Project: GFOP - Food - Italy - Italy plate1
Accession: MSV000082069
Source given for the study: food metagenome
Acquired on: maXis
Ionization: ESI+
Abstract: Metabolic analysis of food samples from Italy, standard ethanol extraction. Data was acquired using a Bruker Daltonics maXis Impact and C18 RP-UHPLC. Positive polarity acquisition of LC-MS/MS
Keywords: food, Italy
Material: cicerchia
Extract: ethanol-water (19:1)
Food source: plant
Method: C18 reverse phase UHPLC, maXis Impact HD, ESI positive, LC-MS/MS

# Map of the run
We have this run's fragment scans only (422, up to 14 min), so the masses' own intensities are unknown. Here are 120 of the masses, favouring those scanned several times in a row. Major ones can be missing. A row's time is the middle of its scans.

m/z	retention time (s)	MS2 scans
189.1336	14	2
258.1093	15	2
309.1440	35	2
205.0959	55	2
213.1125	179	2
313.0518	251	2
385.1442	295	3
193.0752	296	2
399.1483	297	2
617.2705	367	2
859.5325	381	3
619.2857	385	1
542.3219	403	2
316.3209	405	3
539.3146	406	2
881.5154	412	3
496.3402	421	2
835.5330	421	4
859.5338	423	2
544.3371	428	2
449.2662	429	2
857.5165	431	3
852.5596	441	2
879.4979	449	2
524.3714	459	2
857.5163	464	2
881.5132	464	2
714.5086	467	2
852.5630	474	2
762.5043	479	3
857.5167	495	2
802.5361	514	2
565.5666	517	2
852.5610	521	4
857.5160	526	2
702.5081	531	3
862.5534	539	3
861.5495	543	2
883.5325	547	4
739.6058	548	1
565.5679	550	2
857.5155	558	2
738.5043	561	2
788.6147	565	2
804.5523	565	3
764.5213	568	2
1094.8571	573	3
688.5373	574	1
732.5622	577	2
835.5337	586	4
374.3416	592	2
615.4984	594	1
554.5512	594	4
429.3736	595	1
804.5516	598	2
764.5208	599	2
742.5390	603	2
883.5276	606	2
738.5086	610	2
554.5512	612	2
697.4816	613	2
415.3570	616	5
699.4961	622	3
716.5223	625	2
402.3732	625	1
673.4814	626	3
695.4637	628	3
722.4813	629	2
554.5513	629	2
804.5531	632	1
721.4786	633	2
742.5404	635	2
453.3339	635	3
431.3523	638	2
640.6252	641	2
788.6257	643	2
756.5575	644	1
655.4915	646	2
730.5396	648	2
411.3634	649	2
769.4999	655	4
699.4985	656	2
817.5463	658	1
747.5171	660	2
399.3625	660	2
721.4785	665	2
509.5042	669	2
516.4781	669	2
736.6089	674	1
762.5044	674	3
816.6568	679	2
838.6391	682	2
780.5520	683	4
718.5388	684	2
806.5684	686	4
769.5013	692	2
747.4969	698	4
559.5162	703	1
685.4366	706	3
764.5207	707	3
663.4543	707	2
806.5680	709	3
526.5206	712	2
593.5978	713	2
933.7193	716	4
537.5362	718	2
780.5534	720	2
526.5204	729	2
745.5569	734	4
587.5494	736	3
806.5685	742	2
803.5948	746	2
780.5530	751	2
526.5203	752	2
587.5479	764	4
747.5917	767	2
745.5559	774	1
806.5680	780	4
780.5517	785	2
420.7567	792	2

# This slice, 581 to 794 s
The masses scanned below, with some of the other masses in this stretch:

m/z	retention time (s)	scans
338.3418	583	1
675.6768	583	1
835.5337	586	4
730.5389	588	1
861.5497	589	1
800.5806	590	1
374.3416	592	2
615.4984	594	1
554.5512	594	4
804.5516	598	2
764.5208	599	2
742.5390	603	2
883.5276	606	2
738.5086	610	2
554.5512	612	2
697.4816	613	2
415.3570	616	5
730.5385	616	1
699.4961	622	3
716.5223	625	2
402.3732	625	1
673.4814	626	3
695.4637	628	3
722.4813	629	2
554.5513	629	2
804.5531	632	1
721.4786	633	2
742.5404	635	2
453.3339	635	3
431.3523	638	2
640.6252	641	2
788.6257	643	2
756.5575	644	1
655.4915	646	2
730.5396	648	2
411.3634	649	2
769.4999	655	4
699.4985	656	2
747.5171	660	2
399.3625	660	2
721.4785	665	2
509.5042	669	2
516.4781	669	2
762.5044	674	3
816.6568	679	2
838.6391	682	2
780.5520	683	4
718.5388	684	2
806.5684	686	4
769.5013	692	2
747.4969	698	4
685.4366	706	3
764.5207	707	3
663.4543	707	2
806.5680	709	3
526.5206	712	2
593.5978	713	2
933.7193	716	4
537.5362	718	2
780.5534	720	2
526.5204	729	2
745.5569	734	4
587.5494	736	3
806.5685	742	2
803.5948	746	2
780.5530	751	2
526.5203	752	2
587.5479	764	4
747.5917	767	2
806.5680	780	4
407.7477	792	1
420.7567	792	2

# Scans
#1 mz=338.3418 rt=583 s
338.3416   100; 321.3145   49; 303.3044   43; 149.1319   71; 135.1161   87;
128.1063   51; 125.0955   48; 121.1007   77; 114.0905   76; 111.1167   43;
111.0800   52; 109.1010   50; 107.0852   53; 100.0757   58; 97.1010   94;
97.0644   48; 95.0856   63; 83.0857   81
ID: Ion formula C22H44NO+; adduct and structure open. Class: Fatty Acyls.
Fragment ions: m/z 338.3416 precursor | m/z 321.3145 C22H41O+ (loss of NH3) | m/z 303.3044 C22H39+ (loss of H2O + NH3) | m/z 149.1319 C11H17+ | m/z 135.1161 C10H15+ | m/z 128.1063 C7H14NO+ | m/z 125.0955 C8H13O+ | m/z 121.1007 C9H13+ | m/z 114.0905 C6H12NO+ | m/z 111.1167 C8H15+ | m/z 111.0800 C7H11O+ | m/z 109.1010 C8H13+ | m/z 107.0852 C8H11+ | m/z 100.0757 C5H10NO+ | m/z 97.1010 C7H13+ | m/z 97.0644 C6H9O+ | m/z 95.0856 C7H11+ | m/z 83.0857 C6H11+

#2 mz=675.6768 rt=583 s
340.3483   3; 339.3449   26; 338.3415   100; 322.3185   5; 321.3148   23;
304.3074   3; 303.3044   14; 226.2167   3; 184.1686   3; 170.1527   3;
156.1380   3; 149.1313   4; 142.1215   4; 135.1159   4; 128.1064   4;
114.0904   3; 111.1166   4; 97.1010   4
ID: Ion formula C44H87N2O2+; adduct and structure open. Class: Fatty Acyls.
Fragment ions: m/z 338.3415 C22H44NO+ | m/z 321.3148 C22H41O+ | m/z 303.3044 C22H39+ | m/z 135.1159 C10H15+ | m/z 128.1064 C7H14NO+

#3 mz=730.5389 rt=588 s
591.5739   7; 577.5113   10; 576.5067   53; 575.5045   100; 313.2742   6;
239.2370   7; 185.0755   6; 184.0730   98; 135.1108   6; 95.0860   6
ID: [M+H]+ of PC 32:2, C40H76NO8P (rule-based lipid annotation).
Fragment ions: m/z 576.5067 C33H71NO4P+ | m/z 575.5045 C37H67O4+ | m/z 313.2742 C19H37O3+ | m/z 239.2370 C16H31O+ | m/z 184.0730 C5H15NO4P+ | m/z 95.0860 C7H11+

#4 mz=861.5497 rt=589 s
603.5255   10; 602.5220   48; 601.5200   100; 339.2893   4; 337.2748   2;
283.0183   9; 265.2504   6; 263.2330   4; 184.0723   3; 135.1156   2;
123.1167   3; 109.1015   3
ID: C45H82O13P+; most likely C45H81O13P as [M+H]+. No structure assigned.
Fragment ions: m/z 601.5200 C39H69O4+ | m/z 283.0183 C8H12O9P+ | m/z 265.2504 C18H33O+

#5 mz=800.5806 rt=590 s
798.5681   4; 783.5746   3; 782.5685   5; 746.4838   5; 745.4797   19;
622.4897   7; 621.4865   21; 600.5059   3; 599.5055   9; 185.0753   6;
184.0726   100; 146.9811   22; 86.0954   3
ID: A weak lead: PC 36:3;O, C44H82NO9P, [M+H]+.
Fragment ions: m/z 782.5685 C44H81NO8P+ (loss of H2O) | m/z 184.0726 C5H15NO4P+

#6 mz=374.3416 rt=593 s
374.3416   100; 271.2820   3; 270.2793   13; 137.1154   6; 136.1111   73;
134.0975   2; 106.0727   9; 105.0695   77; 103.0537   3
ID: C25H44NO+; most likely C25H43NO as [M+H]+. No structure assigned.
Fragment ions: m/z 374.3416 precursor | m/z 270.2793 C17H36NO+ | m/z 136.1111 C9H14N+ | m/z 105.0695 C8H9+
Ranked candidates for C25H43NO [M+H]+: CCCCCCCCCCCCCCCC(=O)N(C)CCc1ccccc1 (in silico) (22%) | other (78%)

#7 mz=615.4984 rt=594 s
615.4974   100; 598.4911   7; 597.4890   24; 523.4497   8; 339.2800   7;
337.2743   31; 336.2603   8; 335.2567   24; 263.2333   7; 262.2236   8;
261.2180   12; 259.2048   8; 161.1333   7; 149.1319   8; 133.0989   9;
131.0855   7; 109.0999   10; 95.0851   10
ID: Tentative composition C39H67O5+.
Fragment ions: m/z 615.4974 precursor | m/z 597.4890 C39H65O4+ (loss of H2O) | m/z 523.4497 C36H59O2+ (loss of C3H8O3) | m/z 337.2743 C21H37O3+ | m/z 335.2567 C21H35O3+ | m/z 259.2048 C18H27O+ | m/z 149.1319 C11H17+ | m/z 131.0855 C10H11+ | m/z 109.0999 C8H13+ | m/z 95.0851 C7H11+

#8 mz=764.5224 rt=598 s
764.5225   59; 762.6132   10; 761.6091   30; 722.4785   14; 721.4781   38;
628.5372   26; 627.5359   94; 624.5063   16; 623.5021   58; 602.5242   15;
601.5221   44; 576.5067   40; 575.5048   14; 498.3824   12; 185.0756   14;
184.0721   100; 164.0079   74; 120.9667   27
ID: Ion formula C41H76NNaO8P+; adduct and structure open. Class: Glycerophospholipids.
Fragment ions: m/z 764.5225 precursor | m/z 721.4781 C39H71NaO8P+ (loss of C2H5N) | m/z 164.0079 C2H8NNaO4P+

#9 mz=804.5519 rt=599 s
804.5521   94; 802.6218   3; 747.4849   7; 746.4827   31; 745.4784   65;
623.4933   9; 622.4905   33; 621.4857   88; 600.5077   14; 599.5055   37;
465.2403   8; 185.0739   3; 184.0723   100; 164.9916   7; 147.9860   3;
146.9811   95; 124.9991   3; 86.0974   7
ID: Ion formula C44H80NNaO8P+; adduct and structure open. Class: Glycerophospholipids.
Fragment ions: m/z 804.5521 precursor | m/z 745.4784 C41H71NaO8P+ (loss of C3H9N) | m/z 465.2403 C25H38O6P+ | m/z 164.9916 C2H7NaO5P+ | m/z 146.9811 C2H5NaO4P+

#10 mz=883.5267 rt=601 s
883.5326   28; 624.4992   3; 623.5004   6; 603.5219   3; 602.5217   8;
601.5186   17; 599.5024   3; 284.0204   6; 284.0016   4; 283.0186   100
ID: C45H81NaO13P+; most likely C45H81O13P as [M+Na]+. No structure assigned. Class: Glycerophospholipids.

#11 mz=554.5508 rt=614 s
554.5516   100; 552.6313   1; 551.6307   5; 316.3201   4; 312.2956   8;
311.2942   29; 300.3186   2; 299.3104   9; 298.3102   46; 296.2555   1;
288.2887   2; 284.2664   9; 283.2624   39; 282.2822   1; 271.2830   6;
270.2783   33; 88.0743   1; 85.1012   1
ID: Ion formula C35H72NO3+; adduct and structure open.
Fragment ions: m/z 554.5516 precursor | m/z 316.3201 C19H42NO2+ | m/z 311.2942 C20H39O2+ | m/z 298.3102 C19H40NO+ | m/z 288.2887 C17H38NO2+ | m/z 283.2624 C18H35O2+ | m/z 270.2783 C17H36NO+

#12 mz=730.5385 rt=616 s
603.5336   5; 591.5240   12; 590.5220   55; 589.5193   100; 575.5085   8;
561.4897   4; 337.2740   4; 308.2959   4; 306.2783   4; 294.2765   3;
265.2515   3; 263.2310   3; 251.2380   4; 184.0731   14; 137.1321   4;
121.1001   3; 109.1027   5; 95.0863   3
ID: Ion formula C40H77NO8P+; adduct and structure open. Class: Glycerophospholipids.
Fragment ions: m/z 603.5336 C39H71O4+ | m/z 590.5220 C34H73NO4P+ | m/z 589.5193 C38H69O4+ | m/z 306.2783 C20H36NO+ | m/z 184.0731 C5H15NO4P+

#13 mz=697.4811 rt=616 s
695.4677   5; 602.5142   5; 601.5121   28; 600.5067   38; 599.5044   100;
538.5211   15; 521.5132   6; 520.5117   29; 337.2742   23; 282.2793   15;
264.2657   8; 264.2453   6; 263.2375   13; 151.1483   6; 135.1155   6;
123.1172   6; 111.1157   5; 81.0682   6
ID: C39H70O8P+; most likely C39H69O8P as [M+H]+. No structure assigned.
Fragment ions: m/z 601.5121 C39H69O4+ (loss of HO4P) | m/z 599.5044 C39H67O4+ (loss of H3PO4) | m/z 337.2742 C21H37O3+ | m/z 263.2375 C18H31O+ | m/z 151.1483 C11H19+ | m/z 135.1155 C10H15+ | m/z 123.1172 C9H15+ | m/z 111.1157 C8H15+

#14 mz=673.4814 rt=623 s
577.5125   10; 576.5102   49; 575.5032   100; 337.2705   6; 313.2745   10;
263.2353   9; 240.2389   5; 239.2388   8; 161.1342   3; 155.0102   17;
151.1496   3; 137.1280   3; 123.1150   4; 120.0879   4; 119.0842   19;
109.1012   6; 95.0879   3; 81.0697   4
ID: C37H70O8P+; most likely C37H69O8P as [M+H]+. No structure assigned.
Fragment ions: m/z 575.5032 C37H67O4+ (loss of H3PO4) | m/z 337.2705 C21H37O3+ | m/z 313.2745 C19H37O3+ | m/z 263.2353 C18H31O+ | m/z 155.0102 C3H8O5P+ | m/z 119.0842 C9H11+ | m/z 109.1012 C8H13+

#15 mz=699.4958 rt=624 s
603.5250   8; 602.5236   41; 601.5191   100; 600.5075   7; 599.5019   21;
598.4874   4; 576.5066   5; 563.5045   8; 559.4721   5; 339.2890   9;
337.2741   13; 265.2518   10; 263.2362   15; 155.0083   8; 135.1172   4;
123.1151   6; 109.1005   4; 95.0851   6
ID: Lipid PA 36:3 (C39H71O8P, [M+H]+); chains and positions are not fixed.
Fragment ions: m/z 601.5191 C39H69O4+ (loss of H3PO4) | m/z 599.5019 C39H67O4+ | m/z 563.5045 C36H67O4+ | m/z 559.4721 C36H63O4+ | m/z 339.2890 C21H39O3+ | m/z 337.2741 C21H37O3+ | m/z 265.2518 C18H33O+ | m/z 263.2362 C18H31O+ | m/z 135.1172 C10H15+ | m/z 123.1151 C9H15+ | m/z 109.1005 C8H13+ | m/z 95.0851 C7H11+

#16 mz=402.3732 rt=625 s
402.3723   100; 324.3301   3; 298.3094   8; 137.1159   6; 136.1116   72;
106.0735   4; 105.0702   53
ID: C27H48NO+; most likely C27H47NO as [M+H]+. No structure assigned.
Fragment ions: m/z 402.3723 precursor | m/z 298.3094 C19H40NO+ | m/z 136.1116 C9H14N+ | m/z 105.0702 C8H9+
Ranked candidates for C27H47NO [M+H]+: CCCCCCCCCCCCCCCCCC(=O)N(C)CCc1ccccc1 (in silico) (22%) | other (78%)

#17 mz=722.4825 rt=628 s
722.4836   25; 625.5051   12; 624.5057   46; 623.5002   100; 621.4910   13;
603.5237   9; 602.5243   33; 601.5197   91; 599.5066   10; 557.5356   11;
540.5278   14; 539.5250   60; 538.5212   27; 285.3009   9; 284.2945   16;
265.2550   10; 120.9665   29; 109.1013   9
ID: Small ions: 109.1013 C8H13+.

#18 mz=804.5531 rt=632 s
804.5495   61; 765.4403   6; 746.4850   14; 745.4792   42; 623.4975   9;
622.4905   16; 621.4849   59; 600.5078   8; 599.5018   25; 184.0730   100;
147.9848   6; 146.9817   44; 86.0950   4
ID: Ion formula C44H80NNaO8P+; adduct and structure open. Class: Glycerophospholipids.
Fragment ions: m/z 804.5495 precursor | m/z 745.4792 C41H71NaO8P+ (loss of C3H9N) | m/z 146.9817 C2H5NaO4P+

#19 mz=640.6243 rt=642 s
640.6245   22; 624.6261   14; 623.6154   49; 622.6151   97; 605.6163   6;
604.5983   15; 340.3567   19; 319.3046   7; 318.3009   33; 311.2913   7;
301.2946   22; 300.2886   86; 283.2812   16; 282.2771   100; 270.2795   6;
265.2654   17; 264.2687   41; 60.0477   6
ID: Likely the lipid Cer 40:0;O3 (C40H81NO4, [M+H]+).
Fragment ions: m/z 640.6245 precursor | m/z 622.6151 C40H80NO3+ (loss of H2O) | m/z 604.5983 C40H78NO2+ (loss of 2 H2O) | m/z 340.3567 C22H46NO+ | m/z 318.3009 C18H40NO3+ | m/z 311.2913 C20H39O2+ | m/z 300.2886 C18H38NO2+ | m/z 282.2771 C18H36NO+ | m/z 270.2795 C17H36NO+ | m/z 264.2687 C18H34N+

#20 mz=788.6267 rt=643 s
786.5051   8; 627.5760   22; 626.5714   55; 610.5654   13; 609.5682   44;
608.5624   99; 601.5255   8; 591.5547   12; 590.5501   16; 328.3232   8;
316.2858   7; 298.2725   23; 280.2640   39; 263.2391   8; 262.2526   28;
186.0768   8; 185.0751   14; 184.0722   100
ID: Losses from the precursor: C6H10O5 to 626.5714, C6H12O6 to 608.5624.

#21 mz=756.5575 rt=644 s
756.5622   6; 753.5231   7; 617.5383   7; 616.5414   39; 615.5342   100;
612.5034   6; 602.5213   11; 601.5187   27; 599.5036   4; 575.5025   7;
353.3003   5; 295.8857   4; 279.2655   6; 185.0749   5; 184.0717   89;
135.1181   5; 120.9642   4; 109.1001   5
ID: Ion formula C42H79NO8P+; adduct and structure open. Class: Glycerophospholipids.
Fragment ions: m/z 616.5414 C36H75NO4P+ | m/z 615.5342 C40H71O4+ | m/z 601.5187 C39H69O4+ | m/z 575.5025 C37H67O4+ | m/z 279.2655 C19H35O+ | m/z 184.0717 C5H15NO4P+ | m/z 109.1001 C8H13+

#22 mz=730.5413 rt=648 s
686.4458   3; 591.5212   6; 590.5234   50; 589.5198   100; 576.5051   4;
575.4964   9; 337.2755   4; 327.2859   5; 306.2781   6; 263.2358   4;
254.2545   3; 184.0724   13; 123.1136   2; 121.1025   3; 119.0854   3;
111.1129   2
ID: Ion formula C40H77NO8P+; adduct and structure open. Class: Glycerophospholipids.
Fragment ions: m/z 590.5234 C34H73NO4P+ | m/z 589.5198 C38H69O4+ | m/z 576.5051 C33H71NO4P+ | m/z 327.2859 C20H39O3+ | m/z 306.2781 C20H36NO+ | m/z 263.2358 C18H31O+ | m/z 184.0724 C5H15NO4P+

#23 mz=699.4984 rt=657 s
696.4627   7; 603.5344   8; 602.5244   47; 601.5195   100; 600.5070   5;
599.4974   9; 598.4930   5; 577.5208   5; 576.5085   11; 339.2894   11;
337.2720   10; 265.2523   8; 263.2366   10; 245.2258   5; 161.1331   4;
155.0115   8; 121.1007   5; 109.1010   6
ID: Lipid PA 36:3 (C39H71O8P, [M+H]+); chains and positions are not fixed.
Fragment ions: m/z 603.5344 C39H71O4+ (loss of HO4P) | m/z 601.5195 C39H69O4+ (loss of H3PO4) | m/z 599.4974 C39H67O4+ | m/z 577.5208 C37H69O4+ | m/z 339.2894 C21H39O3+ | m/z 337.2720 C21H37O3+ | m/z 265.2523 C18H33O+ | m/z 263.2366 C18H31O+ | m/z 245.2258 C18H29+ | m/z 121.1007 C9H13+ | m/z 109.1010 C8H13+

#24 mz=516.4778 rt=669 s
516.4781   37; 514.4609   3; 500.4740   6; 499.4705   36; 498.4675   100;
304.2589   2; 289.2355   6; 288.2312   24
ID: C34H62NO2+; most likely C34H61NO2 as [M+H]+. No structure assigned.
Fragment ions: m/z 516.4781 precursor | m/z 498.4675 C34H60NO+ (loss of H2O) | m/z 288.2312 C19H30NO+

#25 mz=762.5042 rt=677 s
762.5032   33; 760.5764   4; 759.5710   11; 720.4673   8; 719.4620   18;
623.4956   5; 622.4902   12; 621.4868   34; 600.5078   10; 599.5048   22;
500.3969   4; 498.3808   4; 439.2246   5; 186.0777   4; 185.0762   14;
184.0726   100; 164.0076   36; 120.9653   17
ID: Ion formula C41H74NNaO8P+; adduct and structure open. Class: Glycerophospholipids.
Fragment ions: m/z 762.5032 precursor | m/z 719.4620 C39H69NaO8P+ (loss of C2H5N) | m/z 599.5048 C39H67O4+ | m/z 439.2246 C23H36O6P+ | m/z 164.0076 C2H8NNaO4P+

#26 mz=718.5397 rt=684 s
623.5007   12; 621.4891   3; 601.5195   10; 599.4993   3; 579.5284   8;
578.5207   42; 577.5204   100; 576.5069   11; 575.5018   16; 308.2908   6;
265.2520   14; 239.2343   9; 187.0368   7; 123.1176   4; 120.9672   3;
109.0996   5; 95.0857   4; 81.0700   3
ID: [M+H]+ of PE 34:1, C39H76NO8P (rule-based lipid annotation).
Fragment ions: m/z 623.5007 C34H72O7P+ (loss of C5H5NO) | m/z 578.5207 C33H73NO4P+ | m/z 577.5204 C37H69O4+ | m/z 576.5069 C33H71NO4P+ | m/z 575.5018 C37H67O4+ | m/z 265.2520 C18H33O+ | m/z 239.2343 C16H31O+ | m/z 109.0996 C8H13+

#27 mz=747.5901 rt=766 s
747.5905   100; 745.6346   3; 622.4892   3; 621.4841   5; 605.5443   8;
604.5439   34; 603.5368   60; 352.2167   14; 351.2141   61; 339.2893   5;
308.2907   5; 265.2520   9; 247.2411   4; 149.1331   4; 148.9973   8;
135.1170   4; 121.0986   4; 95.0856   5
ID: Small ions: 149.1331 C11H17+, 135.1170 C10H15+, 95.0856 C7H11+.

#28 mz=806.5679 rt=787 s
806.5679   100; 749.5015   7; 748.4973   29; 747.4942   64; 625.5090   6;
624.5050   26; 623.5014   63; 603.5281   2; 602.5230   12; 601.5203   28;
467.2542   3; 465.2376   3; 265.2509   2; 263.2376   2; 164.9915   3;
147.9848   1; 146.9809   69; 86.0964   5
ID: Tentative composition C44H82NNaO8P+. Class: Glycerophospholipids.
Fragment ions: m/z 806.5679 precursor | m/z 747.4942 C41H73NaO8P+ (loss of C3H9N) | m/z 465.2376 C23H39NaO6P+ | m/z 164.9915 C2H7NaO5P+ | m/z 146.9809 C2H5NaO4P+ | m/z 86.0964 C5H12N+

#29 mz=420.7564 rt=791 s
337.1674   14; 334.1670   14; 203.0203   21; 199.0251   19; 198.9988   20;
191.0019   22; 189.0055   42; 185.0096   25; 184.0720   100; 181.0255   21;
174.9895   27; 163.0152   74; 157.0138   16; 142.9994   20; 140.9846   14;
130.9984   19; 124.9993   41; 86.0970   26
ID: Small ions: 86.0970 C5H12N+.

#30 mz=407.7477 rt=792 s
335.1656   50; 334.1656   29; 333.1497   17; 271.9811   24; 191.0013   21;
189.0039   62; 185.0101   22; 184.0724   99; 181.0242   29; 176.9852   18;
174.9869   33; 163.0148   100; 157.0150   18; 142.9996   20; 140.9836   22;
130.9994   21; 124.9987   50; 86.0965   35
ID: Small ions: 86.0965 C5H12N+.

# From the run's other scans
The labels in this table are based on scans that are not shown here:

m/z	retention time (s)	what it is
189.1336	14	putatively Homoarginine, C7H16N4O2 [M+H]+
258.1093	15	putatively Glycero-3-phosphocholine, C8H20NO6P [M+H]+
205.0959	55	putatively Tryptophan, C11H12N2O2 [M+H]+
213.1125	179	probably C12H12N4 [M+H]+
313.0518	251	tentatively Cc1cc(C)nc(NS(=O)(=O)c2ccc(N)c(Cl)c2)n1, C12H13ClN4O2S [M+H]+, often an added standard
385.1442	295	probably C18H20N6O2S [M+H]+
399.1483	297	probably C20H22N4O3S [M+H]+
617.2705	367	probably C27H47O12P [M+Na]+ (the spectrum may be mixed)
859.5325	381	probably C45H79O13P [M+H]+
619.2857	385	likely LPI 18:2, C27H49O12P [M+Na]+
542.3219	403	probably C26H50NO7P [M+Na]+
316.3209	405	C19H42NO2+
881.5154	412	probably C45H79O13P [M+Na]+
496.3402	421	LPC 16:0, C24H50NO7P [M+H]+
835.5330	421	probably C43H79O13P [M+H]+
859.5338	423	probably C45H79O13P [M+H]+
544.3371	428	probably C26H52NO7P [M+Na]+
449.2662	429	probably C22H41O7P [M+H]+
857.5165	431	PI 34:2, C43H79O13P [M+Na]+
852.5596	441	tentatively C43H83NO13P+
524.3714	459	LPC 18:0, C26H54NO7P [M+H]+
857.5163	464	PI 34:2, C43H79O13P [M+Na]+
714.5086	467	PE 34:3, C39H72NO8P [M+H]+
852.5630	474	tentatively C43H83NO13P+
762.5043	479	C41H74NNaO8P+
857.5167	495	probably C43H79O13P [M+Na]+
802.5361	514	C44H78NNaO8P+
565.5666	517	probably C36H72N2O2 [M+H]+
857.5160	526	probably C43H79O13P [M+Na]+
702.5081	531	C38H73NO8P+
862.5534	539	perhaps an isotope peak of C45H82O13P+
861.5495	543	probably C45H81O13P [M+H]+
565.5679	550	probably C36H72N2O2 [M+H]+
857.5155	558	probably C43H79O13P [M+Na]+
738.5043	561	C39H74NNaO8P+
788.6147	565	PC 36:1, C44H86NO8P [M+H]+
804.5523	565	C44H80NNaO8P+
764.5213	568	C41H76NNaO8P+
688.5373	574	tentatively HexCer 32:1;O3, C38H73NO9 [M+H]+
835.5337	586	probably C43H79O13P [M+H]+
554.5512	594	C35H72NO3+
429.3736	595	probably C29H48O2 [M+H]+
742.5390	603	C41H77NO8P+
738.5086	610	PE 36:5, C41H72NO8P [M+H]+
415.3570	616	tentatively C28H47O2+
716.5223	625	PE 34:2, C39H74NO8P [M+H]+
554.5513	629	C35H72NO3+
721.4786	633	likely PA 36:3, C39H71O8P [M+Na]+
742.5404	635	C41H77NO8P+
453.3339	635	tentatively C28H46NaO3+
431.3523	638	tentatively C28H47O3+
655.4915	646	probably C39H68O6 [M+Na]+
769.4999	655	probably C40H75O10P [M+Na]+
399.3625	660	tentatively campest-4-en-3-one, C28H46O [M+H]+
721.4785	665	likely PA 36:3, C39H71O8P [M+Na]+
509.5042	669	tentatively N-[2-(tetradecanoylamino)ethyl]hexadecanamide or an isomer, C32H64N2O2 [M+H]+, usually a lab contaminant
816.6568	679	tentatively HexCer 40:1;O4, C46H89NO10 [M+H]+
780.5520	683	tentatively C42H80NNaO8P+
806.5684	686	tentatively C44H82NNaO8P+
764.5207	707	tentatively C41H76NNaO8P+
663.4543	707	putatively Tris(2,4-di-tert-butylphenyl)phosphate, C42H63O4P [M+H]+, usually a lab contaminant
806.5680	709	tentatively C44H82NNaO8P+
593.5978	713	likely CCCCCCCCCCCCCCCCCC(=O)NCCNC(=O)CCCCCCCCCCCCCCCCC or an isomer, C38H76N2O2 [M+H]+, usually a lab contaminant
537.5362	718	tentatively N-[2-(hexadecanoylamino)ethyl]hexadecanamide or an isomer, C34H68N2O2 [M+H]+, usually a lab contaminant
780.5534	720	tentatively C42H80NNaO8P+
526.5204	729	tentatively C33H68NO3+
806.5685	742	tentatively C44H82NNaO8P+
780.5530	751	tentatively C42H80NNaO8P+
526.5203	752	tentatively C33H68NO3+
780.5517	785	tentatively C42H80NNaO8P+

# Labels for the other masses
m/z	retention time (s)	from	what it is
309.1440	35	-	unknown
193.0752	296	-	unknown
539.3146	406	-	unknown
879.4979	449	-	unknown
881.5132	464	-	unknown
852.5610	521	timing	probably [M+NH4]+ of the molecule that gives 857.5160 (C43H79O13P)
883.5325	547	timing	probably [M+Na]+ of the molecule that gives 861.5495 (C45H81O13P)
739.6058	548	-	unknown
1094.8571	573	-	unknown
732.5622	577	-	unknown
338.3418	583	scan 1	C22H44NO+
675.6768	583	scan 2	C44H87N2O2+
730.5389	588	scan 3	PC 32:2, C40H76NO8P [M+H]+
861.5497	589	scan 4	probably C45H81O13P [M+H]+
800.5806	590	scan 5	tentatively PC 36:3;O, C44H82NO9P [M+H]+
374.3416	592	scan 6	probably C25H43NO [M+H]+
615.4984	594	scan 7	tentatively C39H67O5+
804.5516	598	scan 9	C44H80NNaO8P+
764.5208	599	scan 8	C41H76NNaO8P+
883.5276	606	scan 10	probably C45H81O13P [M+Na]+
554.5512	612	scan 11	C35H72NO3+
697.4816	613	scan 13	probably C39H69O8P [M+H]+
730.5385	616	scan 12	C40H77NO8P+
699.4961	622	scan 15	PA 36:3, C39H71O8P [M+H]+
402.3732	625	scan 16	probably C27H47NO [M+H]+
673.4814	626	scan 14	probably C37H69O8P [M+H]+
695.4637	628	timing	probably [M+Na]+ of the molecule that gives 673.4814 (C37H69O8P)
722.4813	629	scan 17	unknown
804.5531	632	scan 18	C44H80NNaO8P+
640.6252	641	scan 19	likely Cer 40:0;O3, C40H81NO4 [M+H]+
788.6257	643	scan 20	unknown
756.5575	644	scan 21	C42H79NO8P+
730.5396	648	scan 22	C40H77NO8P+
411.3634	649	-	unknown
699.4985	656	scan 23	PA 36:3, C39H71O8P [M+H]+
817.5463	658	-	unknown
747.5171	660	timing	probably [M+H]+ of the molecule that gives 769.4999 (C40H75O10P)
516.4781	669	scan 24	probably C34H61NO2 [M+H]+
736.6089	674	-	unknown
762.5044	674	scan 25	C41H74NNaO8P+
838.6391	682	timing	probably [M+Na]+ of the molecule that gives 816.6568 (tentatively HexCer 40:1;O4)
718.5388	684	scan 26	PE 34:1, C39H76NO8P [M+H]+
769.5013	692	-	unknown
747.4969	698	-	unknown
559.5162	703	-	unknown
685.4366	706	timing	probably [M+Na]+ of the molecule that gives 663.4543 (putatively Tris(2,4-di-tert-butylphenyl)phosphate), usually a lab contaminant
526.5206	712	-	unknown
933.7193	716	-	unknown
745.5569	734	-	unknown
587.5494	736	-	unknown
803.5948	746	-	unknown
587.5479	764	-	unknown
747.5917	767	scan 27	unknown
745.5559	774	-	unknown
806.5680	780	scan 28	tentatively C44H82NNaO8P+
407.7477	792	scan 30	unknown
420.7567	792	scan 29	unknown

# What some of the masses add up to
- At 526 s, 2 masses probably come from one molecule, C43H79O13P: 857.5160 [M+Na]+ and 852.5610 [M+NH4]+.
- At 543 s, 2 masses probably come from one molecule, C45H81O13P: 861.5495 [M+H]+ and 883.5325 [M+Na]+.
- At 626 s, 2 masses probably come from one molecule, C37H69O8P: 673.4814 [M+H]+ and 695.4637 [M+Na]+.
- At 655 s, 2 masses probably come from one molecule, C40H75O10P: 769.4999 [M+Na]+ and 747.5171 [M+H]+.
- At 679 s, 2 masses probably come from one molecule, tentatively HexCer 40:1;O4 (C46H89NO10): 816.6568 [M+H]+ and 838.6391 [M+Na]+.
- At 707 s, 2 masses probably come from one molecule, putatively Tris(2,4-di-tert-butylphenyl)phosphate (C42H63O4P), usually a lab contaminant: 663.4543 [M+H]+ and 685.4366 [M+Na]+.